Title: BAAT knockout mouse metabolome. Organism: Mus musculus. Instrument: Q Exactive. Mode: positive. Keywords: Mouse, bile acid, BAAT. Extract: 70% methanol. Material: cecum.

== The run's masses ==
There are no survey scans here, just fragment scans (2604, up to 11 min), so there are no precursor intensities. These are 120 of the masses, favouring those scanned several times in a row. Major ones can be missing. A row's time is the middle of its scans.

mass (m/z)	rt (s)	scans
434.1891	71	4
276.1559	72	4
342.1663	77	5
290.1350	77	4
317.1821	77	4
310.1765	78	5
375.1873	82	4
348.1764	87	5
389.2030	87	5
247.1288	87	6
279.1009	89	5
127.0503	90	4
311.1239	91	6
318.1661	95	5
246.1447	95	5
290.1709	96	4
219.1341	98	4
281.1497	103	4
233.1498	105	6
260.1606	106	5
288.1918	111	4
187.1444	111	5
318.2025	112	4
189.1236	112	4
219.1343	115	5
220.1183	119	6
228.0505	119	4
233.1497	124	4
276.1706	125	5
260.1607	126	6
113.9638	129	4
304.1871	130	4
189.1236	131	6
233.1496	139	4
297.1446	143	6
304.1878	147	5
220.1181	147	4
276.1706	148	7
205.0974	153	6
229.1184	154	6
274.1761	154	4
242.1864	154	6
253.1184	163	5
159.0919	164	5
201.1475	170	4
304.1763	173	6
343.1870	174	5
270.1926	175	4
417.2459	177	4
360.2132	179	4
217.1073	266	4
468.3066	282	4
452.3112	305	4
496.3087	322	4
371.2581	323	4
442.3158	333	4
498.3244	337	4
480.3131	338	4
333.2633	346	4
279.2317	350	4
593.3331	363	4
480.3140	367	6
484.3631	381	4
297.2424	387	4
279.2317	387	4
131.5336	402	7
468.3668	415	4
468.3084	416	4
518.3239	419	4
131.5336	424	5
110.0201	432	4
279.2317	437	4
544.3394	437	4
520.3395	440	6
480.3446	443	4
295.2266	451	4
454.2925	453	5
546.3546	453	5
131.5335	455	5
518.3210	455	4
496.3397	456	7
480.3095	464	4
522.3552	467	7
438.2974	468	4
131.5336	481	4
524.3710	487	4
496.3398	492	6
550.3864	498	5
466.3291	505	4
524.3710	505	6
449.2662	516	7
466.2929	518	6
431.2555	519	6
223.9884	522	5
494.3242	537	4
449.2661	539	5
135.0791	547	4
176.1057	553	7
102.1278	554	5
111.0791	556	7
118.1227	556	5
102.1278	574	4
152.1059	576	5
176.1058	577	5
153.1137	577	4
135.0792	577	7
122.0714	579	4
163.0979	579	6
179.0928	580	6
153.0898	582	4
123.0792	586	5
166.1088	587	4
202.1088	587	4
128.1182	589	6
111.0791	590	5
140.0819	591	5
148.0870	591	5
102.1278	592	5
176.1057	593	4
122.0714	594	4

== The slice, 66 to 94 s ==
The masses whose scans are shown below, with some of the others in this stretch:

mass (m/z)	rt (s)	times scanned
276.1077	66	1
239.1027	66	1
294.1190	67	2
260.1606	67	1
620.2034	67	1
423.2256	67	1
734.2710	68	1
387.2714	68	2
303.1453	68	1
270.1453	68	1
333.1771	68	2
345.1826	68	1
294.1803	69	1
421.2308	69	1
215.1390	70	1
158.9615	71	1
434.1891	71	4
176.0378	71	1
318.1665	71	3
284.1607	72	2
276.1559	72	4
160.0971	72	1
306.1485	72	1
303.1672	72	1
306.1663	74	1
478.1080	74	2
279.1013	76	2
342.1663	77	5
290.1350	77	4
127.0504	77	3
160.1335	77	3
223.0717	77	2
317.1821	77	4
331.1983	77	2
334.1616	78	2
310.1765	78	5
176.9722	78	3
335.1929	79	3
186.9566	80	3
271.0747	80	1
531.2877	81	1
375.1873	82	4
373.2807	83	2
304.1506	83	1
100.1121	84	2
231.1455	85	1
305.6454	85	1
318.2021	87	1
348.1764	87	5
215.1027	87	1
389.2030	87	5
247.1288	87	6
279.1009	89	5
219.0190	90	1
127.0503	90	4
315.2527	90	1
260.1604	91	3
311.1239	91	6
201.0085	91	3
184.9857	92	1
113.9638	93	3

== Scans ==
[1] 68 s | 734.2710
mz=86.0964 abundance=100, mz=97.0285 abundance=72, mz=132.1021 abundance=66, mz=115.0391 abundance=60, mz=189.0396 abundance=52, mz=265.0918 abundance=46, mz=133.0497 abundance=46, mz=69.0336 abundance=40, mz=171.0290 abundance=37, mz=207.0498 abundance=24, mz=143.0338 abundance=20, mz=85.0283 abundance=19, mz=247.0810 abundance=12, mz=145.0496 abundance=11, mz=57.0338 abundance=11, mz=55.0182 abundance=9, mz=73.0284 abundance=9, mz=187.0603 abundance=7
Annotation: The ion is best explained as C28H48NO21+.
Annotated peaks:
  265.0918: C10H17O8+
  247.0810: C10H15O7+
  207.0498: C7H11O7+
  189.0396: C7H9O6+
  187.0603: C8H11O5+
  171.0290: C7H7O5+
  145.0496: C6H9O4+
  143.0338: C6H7O4+
  133.0497: C5H9O4+
  132.1021: C6H14NO2+
  115.0391: C5H7O3+
  97.0285: C5H5O2+
  86.0964: C5H12N+
  85.0283: C4H5O2+
  73.0284: C3H5O2+
  69.0336: C4H5O+
  57.0338: C3H5O+
  55.0182: C3H3O+

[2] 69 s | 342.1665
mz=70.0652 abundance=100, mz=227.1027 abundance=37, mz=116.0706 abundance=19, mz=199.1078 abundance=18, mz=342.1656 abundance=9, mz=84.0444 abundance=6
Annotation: [M+H]+ of C15H23N3O6; probably Pro-Glu-Pro, O=C(O)CCC(NC(=O)C1CCCN1)C(=O)N1CCCC1C(=O)O or a near isomer. Estimated probability 0.73.
Annotated peaks:
  342.1656: C15H24N3O6+ precursor
  227.1027: C10H15N2O4+
  199.1078: C9H15N2O3+
  116.0706: C5H10NO2+
  84.0444: C4H6NO+
  70.0652: C4H8N+

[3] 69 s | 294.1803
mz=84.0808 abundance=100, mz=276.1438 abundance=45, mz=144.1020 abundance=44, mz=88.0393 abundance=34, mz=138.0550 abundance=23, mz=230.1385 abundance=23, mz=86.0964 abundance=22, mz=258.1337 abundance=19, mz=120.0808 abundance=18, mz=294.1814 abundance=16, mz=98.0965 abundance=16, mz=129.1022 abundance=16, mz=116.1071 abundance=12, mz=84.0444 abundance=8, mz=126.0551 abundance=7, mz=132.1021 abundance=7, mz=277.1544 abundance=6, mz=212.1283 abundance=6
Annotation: Likely formula C15H23N3O3 ([M+H]+, ion C15H24N3O3+). Estimated probability 0.86.
Annotated peaks:
  294.1814: C15H24N3O3+ precursor
  277.1544: C15H21N2O3+
  212.1283: C11H18NO3+
  144.1020: C7H14NO2+
  138.0550: C7H8NO2+
  132.1021: C6H14NO2+
  129.1022: C6H13N2O+
  126.0551: C6H8NO2+
  120.0808: C8H10N+
  116.1071: C6H14NO+
  98.0965: C6H12N+
  88.0393: C3H6NO2+
  86.0964: C5H12N+
  84.0808: C5H10N+
  84.0444: C4H6NO+
Possible structures for C15H23N3O3 [M+H]+ (probability):
  Lysylphenylalanine, NCCCCC(N)C(=O)NC(Cc1ccccc1)C(=O)O (47%)
  phenylalanyllysine, NCCCCC(NC(=O)C(N)Cc1ccccc1)C(=O)O (6%)
  something else (47%)

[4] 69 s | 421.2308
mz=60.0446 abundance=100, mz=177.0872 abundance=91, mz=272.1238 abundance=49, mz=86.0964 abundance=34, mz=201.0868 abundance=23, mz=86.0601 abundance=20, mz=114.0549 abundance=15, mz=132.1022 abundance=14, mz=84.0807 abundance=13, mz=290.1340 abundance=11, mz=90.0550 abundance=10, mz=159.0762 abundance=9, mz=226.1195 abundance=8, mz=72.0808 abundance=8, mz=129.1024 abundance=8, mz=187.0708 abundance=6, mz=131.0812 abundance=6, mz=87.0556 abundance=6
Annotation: Ion formula probably C20H34N2NaO6+. This ion alone may not settle the call. Estimated probability 0.66.
Annotated peaks:
  226.1195: C13H17NNaO+
  201.0868: C8H13N2O4+
  187.0708: C7H11N2O4+
  177.0872: C6H13N2O4+
  159.0762: C6H11N2O3+
  132.1022: C6H14NO2+
  131.0812: C5H11N2O2+
  129.1024: C6H13N2O+
  114.0549: C5H8NO2+
  90.0550: C3H8NO2+
  87.0556: C3H7N2O+
  86.0964: C5H12N+
  86.0601: C4H8NO+
  84.0807: C5H10N+
  72.0808: C4H10N+
  60.0446: C2H6NO+

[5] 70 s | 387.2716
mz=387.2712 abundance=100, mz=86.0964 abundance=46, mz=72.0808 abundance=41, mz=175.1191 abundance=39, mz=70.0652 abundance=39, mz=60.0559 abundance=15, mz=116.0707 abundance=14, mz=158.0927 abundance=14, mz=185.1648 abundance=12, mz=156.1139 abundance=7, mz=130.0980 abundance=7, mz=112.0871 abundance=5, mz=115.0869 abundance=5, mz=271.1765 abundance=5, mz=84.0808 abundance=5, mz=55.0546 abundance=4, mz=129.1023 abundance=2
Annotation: [M+H]+ of C17H34N6O4; a weak lead is VIR, CCC(C)C(NC(=O)C(N)C(C)C)C(=O)NC(CCCN=C(N)N)C(=O)O or something close to it. Estimated probability 0.52.
Annotated peaks:
  387.2712: C17H35N6O4+ precursor
  271.1765: C12H23N4O3+
  185.1648: C10H21N2O+
  175.1191: C6H15N4O2+
  158.0927: C6H12N3O2+
  156.1139: C7H14N3O+
  130.0980: C5H12N3O+
  129.1023: C6H13N2O+
  116.0707: C5H10NO2+
  115.0869: C5H11N2O+
  112.0871: C5H10N3+
  86.0964: C5H12N+
  84.0808: C5H10N+
  72.0808: C4H10N+
  70.0652: C4H8N+
  55.0546: C4H7+
Possible structures for C17H34N6O4 [M+H]+ (probability):
  VIR, CCC(C)C(NC(=O)C(N)C(C)C)C(=O)NC(CCCN=C(N)N)C(=O)O (18%)
  valylleucylarginine, CC(C)CC(NC(=O)C(N)C(C)C)C(=O)NC(CCCN=C(N)N)C(=O)O (10%)
  something else (72%)

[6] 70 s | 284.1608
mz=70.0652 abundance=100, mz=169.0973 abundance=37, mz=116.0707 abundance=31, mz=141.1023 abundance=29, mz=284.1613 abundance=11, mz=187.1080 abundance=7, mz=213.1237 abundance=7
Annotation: [M+H]+ of C13H21N3O4; probably Ala-Pro-Pro, CC(N)C(=O)N1CCCC1C(=O)N1CCCC1C(=O)O or a near isomer. Estimated probability 0.77.
Annotated peaks:
  284.1613: C13H22N3O4+ precursor
  213.1237: C10H17N2O3+
  187.1080: C8H15N2O3+
  169.0973: C8H13N2O2+
  141.1023: C7H13N2O+
  116.0707: C5H10NO2+
  70.0652: C4H8N+

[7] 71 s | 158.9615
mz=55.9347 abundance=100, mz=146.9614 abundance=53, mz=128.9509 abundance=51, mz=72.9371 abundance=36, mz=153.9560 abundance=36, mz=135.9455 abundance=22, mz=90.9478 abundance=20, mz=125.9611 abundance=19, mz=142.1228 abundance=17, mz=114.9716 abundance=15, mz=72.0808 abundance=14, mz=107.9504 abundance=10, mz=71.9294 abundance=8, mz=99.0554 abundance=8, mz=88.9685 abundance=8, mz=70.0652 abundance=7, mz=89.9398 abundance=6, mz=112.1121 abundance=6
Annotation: Reads as salt cluster ion. Estimated probability 0.80.

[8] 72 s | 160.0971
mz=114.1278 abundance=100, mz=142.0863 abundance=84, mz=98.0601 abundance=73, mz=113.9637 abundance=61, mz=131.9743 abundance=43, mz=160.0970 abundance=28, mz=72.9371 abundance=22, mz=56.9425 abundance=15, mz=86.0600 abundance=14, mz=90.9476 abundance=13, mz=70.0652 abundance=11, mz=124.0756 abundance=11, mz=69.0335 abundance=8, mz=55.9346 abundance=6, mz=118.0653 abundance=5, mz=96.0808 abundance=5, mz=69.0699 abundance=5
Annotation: Likely formula C7H13NO3 ([M+H]+, ion C7H14NO3+).

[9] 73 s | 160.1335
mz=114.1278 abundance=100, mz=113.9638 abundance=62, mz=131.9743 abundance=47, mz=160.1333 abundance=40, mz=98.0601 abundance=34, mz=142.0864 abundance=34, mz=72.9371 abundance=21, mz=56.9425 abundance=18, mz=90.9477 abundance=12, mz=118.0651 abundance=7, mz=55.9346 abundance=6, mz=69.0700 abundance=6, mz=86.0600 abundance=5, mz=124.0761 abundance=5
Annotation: Composition C8H18NO2+; not identified further. Some main peaks are unassigned, so the spectrum may be mixed.

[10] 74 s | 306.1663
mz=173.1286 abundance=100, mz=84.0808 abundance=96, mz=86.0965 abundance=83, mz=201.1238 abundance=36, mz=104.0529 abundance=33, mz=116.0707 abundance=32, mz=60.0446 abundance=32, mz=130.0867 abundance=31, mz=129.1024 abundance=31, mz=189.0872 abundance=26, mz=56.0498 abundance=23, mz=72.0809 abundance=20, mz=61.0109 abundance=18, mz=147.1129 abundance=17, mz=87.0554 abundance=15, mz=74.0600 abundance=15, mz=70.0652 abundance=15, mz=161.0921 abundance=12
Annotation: Likely formula C12H23N3O6 ([M+H]+, ion C12H24N3O6+). A better scan would help confirm this. Estimated probability 0.81.
Annotated peaks:
  201.1238: C9H17N2O3+
  189.0872: C7H13N2O4+
  173.1286: C8H17N2O2+
  161.0921: C6H13N2O3+
  147.1129: C6H15N2O2+
  130.0867: C6H12NO2+
  129.1024: C6H13N2O+
  116.0707: C5H10NO2+
  87.0554: C3H7N2O+
  86.0965: C5H12N+
  84.0808: C5H10N+
  74.0600: C3H8NO+
  72.0809: C4H10N+
  70.0652: C4H8N+
  60.0446: C2H6NO+
  56.0498: C3H6N+
Possible structures for C12H23N3O6 [M+H]+ (probability):
  Ser-Thr-Val, CC(C)C(NC(=O)C(NC(=O)C(N)CO)C(C)O)C(=O)O (30%)
  something else (70%)

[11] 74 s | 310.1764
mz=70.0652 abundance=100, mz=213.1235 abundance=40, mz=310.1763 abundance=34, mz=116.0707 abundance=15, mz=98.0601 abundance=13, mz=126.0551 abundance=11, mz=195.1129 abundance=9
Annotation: [M+H]+ of C15H23N3O4; probably Pro-Pro-Pro, O=C(O)C1CCCN1C(=O)C1CCCN1C(=O)C1CCCN1 or a near isomer. Estimated probability 0.79.
Annotated peaks:
  310.1763: C15H24N3O4+ precursor
  213.1235: C10H17N2O3+
  195.1129: C10H15N2O2+
  126.0551: C6H8NO2+
  116.0707: C5H10NO2+
  98.0601: C5H8NO+
  70.0652: C4H8N+

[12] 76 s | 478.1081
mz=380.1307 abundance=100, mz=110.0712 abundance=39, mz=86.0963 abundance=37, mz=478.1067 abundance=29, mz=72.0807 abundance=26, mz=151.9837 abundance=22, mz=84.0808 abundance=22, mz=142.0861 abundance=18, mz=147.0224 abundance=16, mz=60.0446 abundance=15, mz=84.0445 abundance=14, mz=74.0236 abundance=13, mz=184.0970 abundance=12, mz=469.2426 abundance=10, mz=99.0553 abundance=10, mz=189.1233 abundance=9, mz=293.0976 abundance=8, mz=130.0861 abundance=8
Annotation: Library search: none. No formula scored well. Mass differences fit H3PO4 to 380.1307. Low-mass fragments fit 142.0861 C7H12NO2+, 130.0861 C6H12NO2+, 110.0712 C5H8N3+, 99.0553 C4H7N2O+, 86.0963 C5H12N+, 84.0808 C5H10N+, 84.0445 C4H6NO+, 74.0236 C2H4NO2+, 72.0807 C4H10N+, 60.0446 C2H6NO+.

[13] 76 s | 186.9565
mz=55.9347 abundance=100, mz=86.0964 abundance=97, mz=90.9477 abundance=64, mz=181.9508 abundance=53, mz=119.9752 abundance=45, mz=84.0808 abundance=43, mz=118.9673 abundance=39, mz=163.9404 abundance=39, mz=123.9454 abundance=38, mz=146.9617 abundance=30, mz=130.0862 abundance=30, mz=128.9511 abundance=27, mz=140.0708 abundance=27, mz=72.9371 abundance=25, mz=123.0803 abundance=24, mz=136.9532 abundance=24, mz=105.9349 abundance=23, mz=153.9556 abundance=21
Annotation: Reads as inorganic or metal-containing ion. Estimated probability 0.80.

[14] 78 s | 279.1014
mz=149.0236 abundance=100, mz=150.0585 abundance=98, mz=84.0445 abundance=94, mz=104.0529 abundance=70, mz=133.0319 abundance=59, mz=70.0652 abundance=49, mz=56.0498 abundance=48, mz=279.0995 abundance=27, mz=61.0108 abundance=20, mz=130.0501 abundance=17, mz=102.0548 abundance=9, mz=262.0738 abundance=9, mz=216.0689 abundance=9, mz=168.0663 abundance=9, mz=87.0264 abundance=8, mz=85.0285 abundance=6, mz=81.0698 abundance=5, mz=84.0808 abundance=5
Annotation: [M+H]+ of C10H18N2O5S, probably gamma-Glutamylmethionine, CSCCC(NC(=O)CCC(N)C(=O)O)C(=O)O. Estimated probability 0.80.
Annotated peaks:
  279.0995: C10H19N2O5S+ precursor
  262.0738: C10H16NO5S+
  216.0689: C9H14NO3S+
  168.0663: C8H10NO3+
  150.0585: C5H12NO2S+ (*NC(CCSC)C(=O)O)
  149.0236: C8H5O3+
  133.0319: C5H9O2S+ (*C(CCSC)C(=O)O)
  130.0501: C5H8NO3+ (*C(=O)CCC(N)C(=O)O)
  104.0529: C4H10NS+
  102.0548: C4H8NO2+ (*CCC(N)C(=O)O)
  87.0264: C4H7S+
  85.0285: C4H5O2+
  84.0808: C5H10N+
  84.0445: C4H6NO+
  81.0698: C6H9+
  70.0652: C4H8N+
  61.0108: C2H5S+
  56.0498: C3H6N+
Possible structures for C10H18N2O5S [M+H]+ (probability):
  gamma-Glutamylmethionine, CSCCC(NC(=O)CCC(N)C(=O)O)C(=O)O (80%)
  something else (20%)

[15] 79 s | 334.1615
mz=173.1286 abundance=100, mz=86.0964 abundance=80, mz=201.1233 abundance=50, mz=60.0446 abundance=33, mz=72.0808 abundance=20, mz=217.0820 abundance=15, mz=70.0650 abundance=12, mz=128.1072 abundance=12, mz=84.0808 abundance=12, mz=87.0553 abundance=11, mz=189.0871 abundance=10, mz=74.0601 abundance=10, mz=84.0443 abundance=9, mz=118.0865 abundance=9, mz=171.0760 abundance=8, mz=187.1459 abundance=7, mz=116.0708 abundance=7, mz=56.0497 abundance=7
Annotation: Likely formula C13H23N3O7 ([M+H]+, ion C13H24N3O7+). Estimated probability 0.98. Likely class: Polypeptides.
Annotated peaks:
  217.0820: C8H13N2O5+
  201.1233: C9H17N2O3+
  189.0871: C7H13N2O4+
  173.1286: C8H17N2O2+
  171.0760: C7H11N2O3+
  128.1072: C7H14NO+
  118.0865: C5H12NO2+
  116.0708: C5H10NO2+
  87.0553: C3H7N2O+
  86.0964: C5H12N+
  84.0808: C5H10N+
  84.0443: C4H6NO+
  74.0601: C3H8NO+
  72.0808: C4H10N+
  70.0650: C4H8N+
  60.0446: C2H6NO+
  56.0497: C3H6N+
Possible structures for C13H23N3O7 [M+H]+ (probability):
  Ser-Leu-Asp, CC(C)CC(NC(=O)C(N)CO)C(=O)NC(CC(=O)O)C(=O)O (11%)
  Ser-Ile-Asp, CCC(C)C(NC(=O)C(N)CO)C(=O)NC(CC(=O)O)C(=O)O (3%)
  something else (86%)

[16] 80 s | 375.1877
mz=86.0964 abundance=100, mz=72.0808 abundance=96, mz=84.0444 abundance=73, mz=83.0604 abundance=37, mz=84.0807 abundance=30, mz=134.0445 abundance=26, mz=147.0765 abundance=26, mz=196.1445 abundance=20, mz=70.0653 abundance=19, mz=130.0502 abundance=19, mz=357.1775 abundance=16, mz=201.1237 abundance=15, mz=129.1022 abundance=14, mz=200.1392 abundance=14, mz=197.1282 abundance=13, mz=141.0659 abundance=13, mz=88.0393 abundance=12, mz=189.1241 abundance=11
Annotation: [M+H]+ of C15H26N4O7; a weak lead is Leu-Asp-Gln, CC(C)CC(N)C(=O)NC(CC(=O)O)C(=O)NC(CCC(N)=O)C(=O)O or something close to it. Estimated probability 0.52.
Annotated peaks:
  357.1775: C15H25N4O6+
  201.1237: C9H17N2O3+
  200.1392: C9H18N3O2+
  197.1282: C10H17N2O2+
  196.1445: C10H18N3O+
  189.1241: C8H17N2O3+
  147.0765: C5H11N2O3+
  141.0659: C6H9N2O2+
  134.0445: C4H8NO4+
  130.0502: C5H8NO3+
  129.1022: C6H13N2O+
  88.0393: C3H6NO2+
  86.0964: C5H12N+
  84.0807: C5H10N+
  84.0444: C4H6NO+
  83.0604: C4H7N2+
  72.0808: C4H10N+
  70.0653: C4H8N+
Possible structures for C15H26N4O7 [M+H]+ (probability):
  Leu-Asp-Gln, CC(C)CC(N)C(=O)NC(CC(=O)O)C(=O)NC(CCC(N)=O)C(=O)O (16%)
  something else (84%)

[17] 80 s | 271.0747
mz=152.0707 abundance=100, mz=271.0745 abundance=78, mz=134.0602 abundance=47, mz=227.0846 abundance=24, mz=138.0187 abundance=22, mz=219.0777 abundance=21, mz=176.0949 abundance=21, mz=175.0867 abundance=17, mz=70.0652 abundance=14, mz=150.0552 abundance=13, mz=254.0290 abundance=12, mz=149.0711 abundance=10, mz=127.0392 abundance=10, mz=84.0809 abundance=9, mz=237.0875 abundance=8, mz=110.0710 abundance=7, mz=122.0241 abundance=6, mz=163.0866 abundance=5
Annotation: Tentatively Cc1ncc(CO)c(C2NC(C(=O)O)CS2)c1O (C11H14N2O4S, [M+H]+). Estimated probability 0.53.
Annotated peaks:
  271.0745: C11H15N2O4S+ precursor
  237.0875: C11H13N2O4+
  227.0846: C10H15N2O2S+
  176.0949: C10H12N2O+•
  175.0867: C10H11N2O+
  163.0866: C9H11N2O+
  152.0707: C8H10NO2+
  150.0552: C8H8NO2+
  149.0711: C8H9N2O+
  138.0187: C6H4NO3+
  134.0602: C8H8NO+
  127.0392: C6H7O3+
  122.0241: C6H4NO2+
  84.0809: C5H10N+
  70.0652: C4H8N+
Possible structures for C11H14N2O4S [M+H]+ (probability):
  Cc1ncc(CO)c(C2NC(C(=O)O)CS2)c1O (53%)
  Cc1ncc(CO)c(C=NC(CS)C(=O)O)c1O (in silico) (7%)
  something else (40%)

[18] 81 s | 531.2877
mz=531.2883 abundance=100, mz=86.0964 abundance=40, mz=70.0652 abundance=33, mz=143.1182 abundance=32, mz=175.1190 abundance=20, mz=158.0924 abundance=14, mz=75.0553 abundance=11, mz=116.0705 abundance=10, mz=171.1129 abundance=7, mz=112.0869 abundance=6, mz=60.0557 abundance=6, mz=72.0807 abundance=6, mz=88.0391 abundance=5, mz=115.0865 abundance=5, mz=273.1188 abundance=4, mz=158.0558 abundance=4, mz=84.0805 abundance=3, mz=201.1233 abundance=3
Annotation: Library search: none. No formula scored well. Low-mass fragments fit 171.1129 C8H15N2O2+, 158.0924 C6H12N3O2+, 143.1182 C7H15N2O+, 116.0705 C5H10NO2+, 115.0865 C5H11N2O+, 112.0869 C5H10N3+, 88.0391 C3H6NO2+, 86.0964 C5H12N+, 84.0805 C5H10N+, 75.0553 C2H7N2O+, 72.0807 C4H10N+, 70.0652 C4H8N+.

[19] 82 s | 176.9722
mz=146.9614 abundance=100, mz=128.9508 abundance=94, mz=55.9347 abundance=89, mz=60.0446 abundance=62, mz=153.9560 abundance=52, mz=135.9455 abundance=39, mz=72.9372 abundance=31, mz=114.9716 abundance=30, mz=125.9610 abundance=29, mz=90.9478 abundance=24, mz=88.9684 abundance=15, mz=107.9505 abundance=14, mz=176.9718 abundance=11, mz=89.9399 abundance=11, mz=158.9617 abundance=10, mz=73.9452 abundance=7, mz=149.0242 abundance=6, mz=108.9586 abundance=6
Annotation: Reads as inorganic or metal-containing ion. Estimated probability 0.80.

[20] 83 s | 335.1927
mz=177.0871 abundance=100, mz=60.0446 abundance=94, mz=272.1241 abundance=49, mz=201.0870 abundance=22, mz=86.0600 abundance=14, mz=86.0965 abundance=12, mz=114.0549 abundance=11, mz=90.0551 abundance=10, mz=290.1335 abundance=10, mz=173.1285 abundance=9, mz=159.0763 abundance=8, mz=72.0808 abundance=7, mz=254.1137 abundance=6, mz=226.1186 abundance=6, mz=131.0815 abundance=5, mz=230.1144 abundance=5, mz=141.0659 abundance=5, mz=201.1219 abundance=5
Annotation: Likely formula C13H23N3O6 ([M+NH4]+, ion C13H27N4O6+). Estimated probability 0.81.
Annotated peaks:
  272.1241: C11H18N3O5+
  254.1137: C11H16N3O4+
  230.1144: C9H16N3O4+
  226.1186: C10H16N3O3+
  201.0870: C8H13N2O4+
  177.0871: C6H13N2O4+
  173.1285: C8H17N2O2+
  159.0763: C6H11N2O3+
  141.0659: C6H9N2O2+
  131.0815: C5H11N2O2+
  114.0549: C5H8NO2+
  90.0551: C3H8NO2+
  86.0965: C5H12N+
  86.0600: C4H8NO+
  72.0808: C4H10N+
  60.0446: C2H6NO+

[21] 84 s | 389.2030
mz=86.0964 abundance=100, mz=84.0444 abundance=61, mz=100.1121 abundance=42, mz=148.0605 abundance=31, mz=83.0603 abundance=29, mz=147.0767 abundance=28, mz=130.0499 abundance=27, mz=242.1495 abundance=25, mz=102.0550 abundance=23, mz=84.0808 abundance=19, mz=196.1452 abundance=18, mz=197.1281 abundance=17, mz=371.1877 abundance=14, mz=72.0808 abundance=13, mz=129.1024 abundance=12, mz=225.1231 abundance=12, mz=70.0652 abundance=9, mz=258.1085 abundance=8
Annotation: [M+H]+ of C16H28N4O7; a weak lead is Leu-Glu-Gln, CC(C)CC(N)C(=O)NC(CCC(=O)O)C(=O)NC(CCC(N)=O)C(=O)O or something close to it. Estimated probability 0.51.
Annotated peaks:
  258.1085: C10H16N3O5+
  242.1495: C11H20N3O3+
  225.1231: C11H17N2O3+
  197.1281: C10H17N2O2+
  196.1452: C10H18N3O+
  148.0605: C5H10NO4+
  147.0767: C5H11N2O3+
  130.0499: C5H8NO3+
  129.1024: C6H13N2O+
  102.0550: C4H8NO2+
  100.1121: C6H14N+
  86.0964: C5H12N+
  84.0808: C5H10N+
  84.0444: C4H6NO+
  83.0603: C4H7N2+
  72.0808: C4H10N+
  70.0652: C4H8N+

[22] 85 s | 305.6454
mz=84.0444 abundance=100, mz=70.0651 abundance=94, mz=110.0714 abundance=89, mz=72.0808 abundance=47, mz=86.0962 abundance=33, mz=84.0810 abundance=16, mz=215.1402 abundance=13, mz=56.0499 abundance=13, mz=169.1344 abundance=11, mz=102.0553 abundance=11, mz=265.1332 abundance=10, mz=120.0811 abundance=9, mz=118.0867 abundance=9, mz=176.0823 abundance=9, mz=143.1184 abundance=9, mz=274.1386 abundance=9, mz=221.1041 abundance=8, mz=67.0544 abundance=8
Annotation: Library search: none. No formula scored well. Low-mass fragments fit 102.0553 C4H8NO2+, 86.0962 C5H12N+, 84.0810 C5H10N+, 84.0444 C4H6NO+, 72.0808 C4H10N+, 70.0651 C4H8N+, 67.0544 C5H7+, 56.0499 C3H6N+.

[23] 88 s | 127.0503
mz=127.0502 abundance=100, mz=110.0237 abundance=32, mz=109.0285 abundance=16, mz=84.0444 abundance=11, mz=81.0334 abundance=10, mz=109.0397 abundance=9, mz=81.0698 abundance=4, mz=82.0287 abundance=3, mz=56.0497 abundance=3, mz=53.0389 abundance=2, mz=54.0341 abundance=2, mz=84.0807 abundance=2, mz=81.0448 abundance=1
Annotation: [M+H]+ of C5H6N2O2, probably Thymine, Cc1cnc(O)nc1O. Estimated probability 0.89.
Annotated peaks:
  127.0502: C5H7N2O2+ precursor
  110.0237: C5H4NO2+
  109.0397: C5H5N2O+
  84.0444: C4H6NO+
  82.0287: C4H4NO+
  81.0448: C4H5N2+
  56.0497: C3H6N+
  54.0341: C3H4N+
  53.0389: C4H5+
Possible structures for C5H6N2O2 [M+H]+ (probability):
  Thymine, Cc1cnc(O)nc1O (89%)
  something else (11%)

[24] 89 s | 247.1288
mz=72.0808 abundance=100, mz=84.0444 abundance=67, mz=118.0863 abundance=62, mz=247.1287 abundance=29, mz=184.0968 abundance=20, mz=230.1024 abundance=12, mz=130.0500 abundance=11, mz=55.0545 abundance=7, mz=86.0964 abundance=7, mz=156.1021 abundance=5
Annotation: [M+H]+ of C10H18N2O5, probably gamma-glutamylvaline, CC(C)C(NC(=O)CCC(N)C(=O)O)C(=O)O. Estimated probability 0.71.
Annotated peaks:
  247.1287: C10H19N2O5+ precursor
  230.1024: C10H16NO5+
  184.0968: C9H14NO3+
  156.1021: C8H14NO2+
  130.0500: C5H8NO3+ (*C(=O)CCC(N)C(=O)O)
  118.0863: C5H12NO2+ (*NC(C(=O)O)C(C)C)
  86.0964: C5H12N+
  84.0444: C4H6NO+
  72.0808: C4H10N+ valine immonium
  55.0545: C4H7+
Possible structures for C10H18N2O5 [M+H]+ (probability):
  gamma-glutamylvaline, CC(C)C(NC(=O)CCC(N)C(=O)O)C(=O)O (71%)
  2-amino-5-[[(1S)-1-carboxybutyl]amino]-5-oxopentanoic acid, CCCC(NC(=O)CCC(N)C(=O)O)C(=O)O (4%)
  something else (25%)

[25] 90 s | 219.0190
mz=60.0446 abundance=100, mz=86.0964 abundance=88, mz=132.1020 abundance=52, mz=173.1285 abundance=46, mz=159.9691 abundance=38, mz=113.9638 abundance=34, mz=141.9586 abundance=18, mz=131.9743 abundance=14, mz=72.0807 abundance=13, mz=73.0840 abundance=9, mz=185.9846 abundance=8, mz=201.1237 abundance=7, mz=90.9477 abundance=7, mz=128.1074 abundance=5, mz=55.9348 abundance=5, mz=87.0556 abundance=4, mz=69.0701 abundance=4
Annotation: Reads as inorganic or metal-containing ion. A better scan would help confirm this. Estimated probability 0.78.

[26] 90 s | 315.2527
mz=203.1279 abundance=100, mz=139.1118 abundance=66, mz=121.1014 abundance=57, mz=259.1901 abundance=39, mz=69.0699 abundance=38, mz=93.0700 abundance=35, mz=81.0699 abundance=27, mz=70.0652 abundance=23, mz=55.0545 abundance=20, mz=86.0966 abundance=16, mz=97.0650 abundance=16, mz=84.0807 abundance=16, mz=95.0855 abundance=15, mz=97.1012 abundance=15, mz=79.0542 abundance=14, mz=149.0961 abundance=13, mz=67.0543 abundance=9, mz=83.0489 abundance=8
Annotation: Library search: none. No formula scored well. Mass differences fit C4H8 to 259.1901. Low-mass fragments fit 139.1118 C9H15O+, 97.1012 C7H13+, 97.0650 C6H9O+, 95.0855 C7H11+, 93.0700 C7H9+, 86.0966 C5H12N+, 84.0807 C5H10N+, 83.0489 C5H7O+, 81.0699 C6H9+, 79.0542 C6H7+, 70.0652 C4H8N+, 69.0699 C5H9+, 67.0543 C5H7+, 55.0545 C4H7+.

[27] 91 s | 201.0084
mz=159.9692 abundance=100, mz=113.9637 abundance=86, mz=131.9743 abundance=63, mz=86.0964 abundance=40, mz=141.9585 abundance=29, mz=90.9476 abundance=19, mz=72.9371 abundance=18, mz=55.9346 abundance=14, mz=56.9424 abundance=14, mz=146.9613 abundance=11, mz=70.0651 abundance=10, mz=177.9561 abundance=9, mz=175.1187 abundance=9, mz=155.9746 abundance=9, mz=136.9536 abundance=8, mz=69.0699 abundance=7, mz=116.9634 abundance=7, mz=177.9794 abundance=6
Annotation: Reads as inorganic or metal-containing ion. Estimated probability 0.80.

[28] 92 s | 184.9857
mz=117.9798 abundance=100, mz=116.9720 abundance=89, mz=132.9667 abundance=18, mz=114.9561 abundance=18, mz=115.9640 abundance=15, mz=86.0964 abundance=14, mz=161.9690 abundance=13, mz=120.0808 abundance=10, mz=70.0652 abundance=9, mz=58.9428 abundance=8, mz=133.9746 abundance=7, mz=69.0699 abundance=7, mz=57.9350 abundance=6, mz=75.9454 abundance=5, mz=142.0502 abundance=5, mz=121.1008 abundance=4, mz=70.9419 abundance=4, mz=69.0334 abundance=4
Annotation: Reads as inorganic or metal-containing ion. Estimated probability 0.80.

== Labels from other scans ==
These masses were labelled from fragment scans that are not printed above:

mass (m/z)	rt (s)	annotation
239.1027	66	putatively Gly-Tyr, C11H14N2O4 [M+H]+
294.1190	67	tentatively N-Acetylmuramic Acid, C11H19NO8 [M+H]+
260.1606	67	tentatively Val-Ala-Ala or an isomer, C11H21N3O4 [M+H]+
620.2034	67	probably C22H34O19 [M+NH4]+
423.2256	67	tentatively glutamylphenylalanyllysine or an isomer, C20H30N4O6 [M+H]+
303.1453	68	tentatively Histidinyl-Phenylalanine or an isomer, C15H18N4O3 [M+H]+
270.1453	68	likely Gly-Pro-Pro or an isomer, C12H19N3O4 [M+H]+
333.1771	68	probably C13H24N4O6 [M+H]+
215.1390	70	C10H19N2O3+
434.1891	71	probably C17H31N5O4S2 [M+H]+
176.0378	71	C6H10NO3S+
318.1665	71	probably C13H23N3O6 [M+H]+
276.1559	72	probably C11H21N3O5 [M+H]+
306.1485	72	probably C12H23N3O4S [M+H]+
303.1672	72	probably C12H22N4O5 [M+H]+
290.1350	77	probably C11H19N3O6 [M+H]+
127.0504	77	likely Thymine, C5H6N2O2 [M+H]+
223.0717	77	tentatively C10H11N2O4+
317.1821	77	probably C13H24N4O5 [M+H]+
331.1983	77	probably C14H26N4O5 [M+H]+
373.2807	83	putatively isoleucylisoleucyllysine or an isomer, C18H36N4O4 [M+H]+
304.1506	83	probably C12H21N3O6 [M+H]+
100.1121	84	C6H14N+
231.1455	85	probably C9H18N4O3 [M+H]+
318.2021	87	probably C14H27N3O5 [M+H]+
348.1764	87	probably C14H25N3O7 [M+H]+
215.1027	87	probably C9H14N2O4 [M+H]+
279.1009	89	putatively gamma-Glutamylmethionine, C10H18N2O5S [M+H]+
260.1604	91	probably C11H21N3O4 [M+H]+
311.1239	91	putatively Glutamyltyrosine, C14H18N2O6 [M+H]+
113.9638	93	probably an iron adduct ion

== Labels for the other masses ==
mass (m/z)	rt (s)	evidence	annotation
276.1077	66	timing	probably [M+H-H2O]+ of the molecule that gives 294.1190 (tentatively N-Acetylmuramic Acid)
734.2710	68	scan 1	C28H48NO21+
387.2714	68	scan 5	tentatively VIR or an isomer, C17H34N6O4 [M+H]+
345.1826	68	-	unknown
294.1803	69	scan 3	probably C15H23N3O3 [M+H]+
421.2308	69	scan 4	tentatively C20H34N2NaO6+
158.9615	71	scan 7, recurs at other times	probably a salt cluster ion (perhaps background, or a peak's tail)
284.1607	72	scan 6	likely Ala-Pro-Pro or an isomer, C13H21N3O4 [M+H]+
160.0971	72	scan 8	probably C7H13NO3 [M+H]+
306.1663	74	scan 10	probably C12H23N3O6 [M+H]+
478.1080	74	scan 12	unknown
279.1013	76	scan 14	likely gamma-Glutamylmethionine, C10H18N2O5S [M+H]+
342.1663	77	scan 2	likely Pro-Glu-Pro or an isomer, C15H23N3O6 [M+H]+
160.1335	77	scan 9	probably C8H18NO2+ (the spectrum may be mixed)
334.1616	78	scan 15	probably C13H23N3O7 [M+H]+
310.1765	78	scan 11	likely Pro-Pro-Pro or an isomer, C15H23N3O4 [M+H]+
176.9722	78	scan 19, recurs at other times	probably an inorganic or metal-containing ion (perhaps background, or a peak's tail)
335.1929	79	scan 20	probably C13H23N3O6 [M+NH4]+
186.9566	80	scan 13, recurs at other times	probably an inorganic or metal-containing ion (perhaps background, or a peak's tail)
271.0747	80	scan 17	tentatively Cc1ncc(CO)c(C2NC(C(=O)O)CS2)c1O, C11H14N2O4S [M+H]+
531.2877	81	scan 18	unknown
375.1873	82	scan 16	tentatively Leu-Asp-Gln or an isomer, C15H26N4O7 [M+H]+
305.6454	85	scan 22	unknown
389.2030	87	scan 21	tentatively Leu-Glu-Gln or an isomer, C16H28N4O7 [M+H]+
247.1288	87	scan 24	likely gamma-glutamylvaline, C10H18N2O5 [M+H]+
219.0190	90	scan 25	probably an inorganic or metal-containing ion
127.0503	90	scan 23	likely Thymine, C5H6N2O2 [M+H]+
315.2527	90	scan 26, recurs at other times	unknown (perhaps background, or a peak's tail)
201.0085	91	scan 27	probably an inorganic or metal-containing ion
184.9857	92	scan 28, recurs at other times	probably an inorganic or metal-containing ion (perhaps background, or a peak's tail)

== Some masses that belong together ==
- At 67 s, 2 masses probably come from one molecule, tentatively N-Acetylmuramic Acid (C11H19NO8): 294.1190 [M+H]+ and 276.1077 [M+H-H2O]+.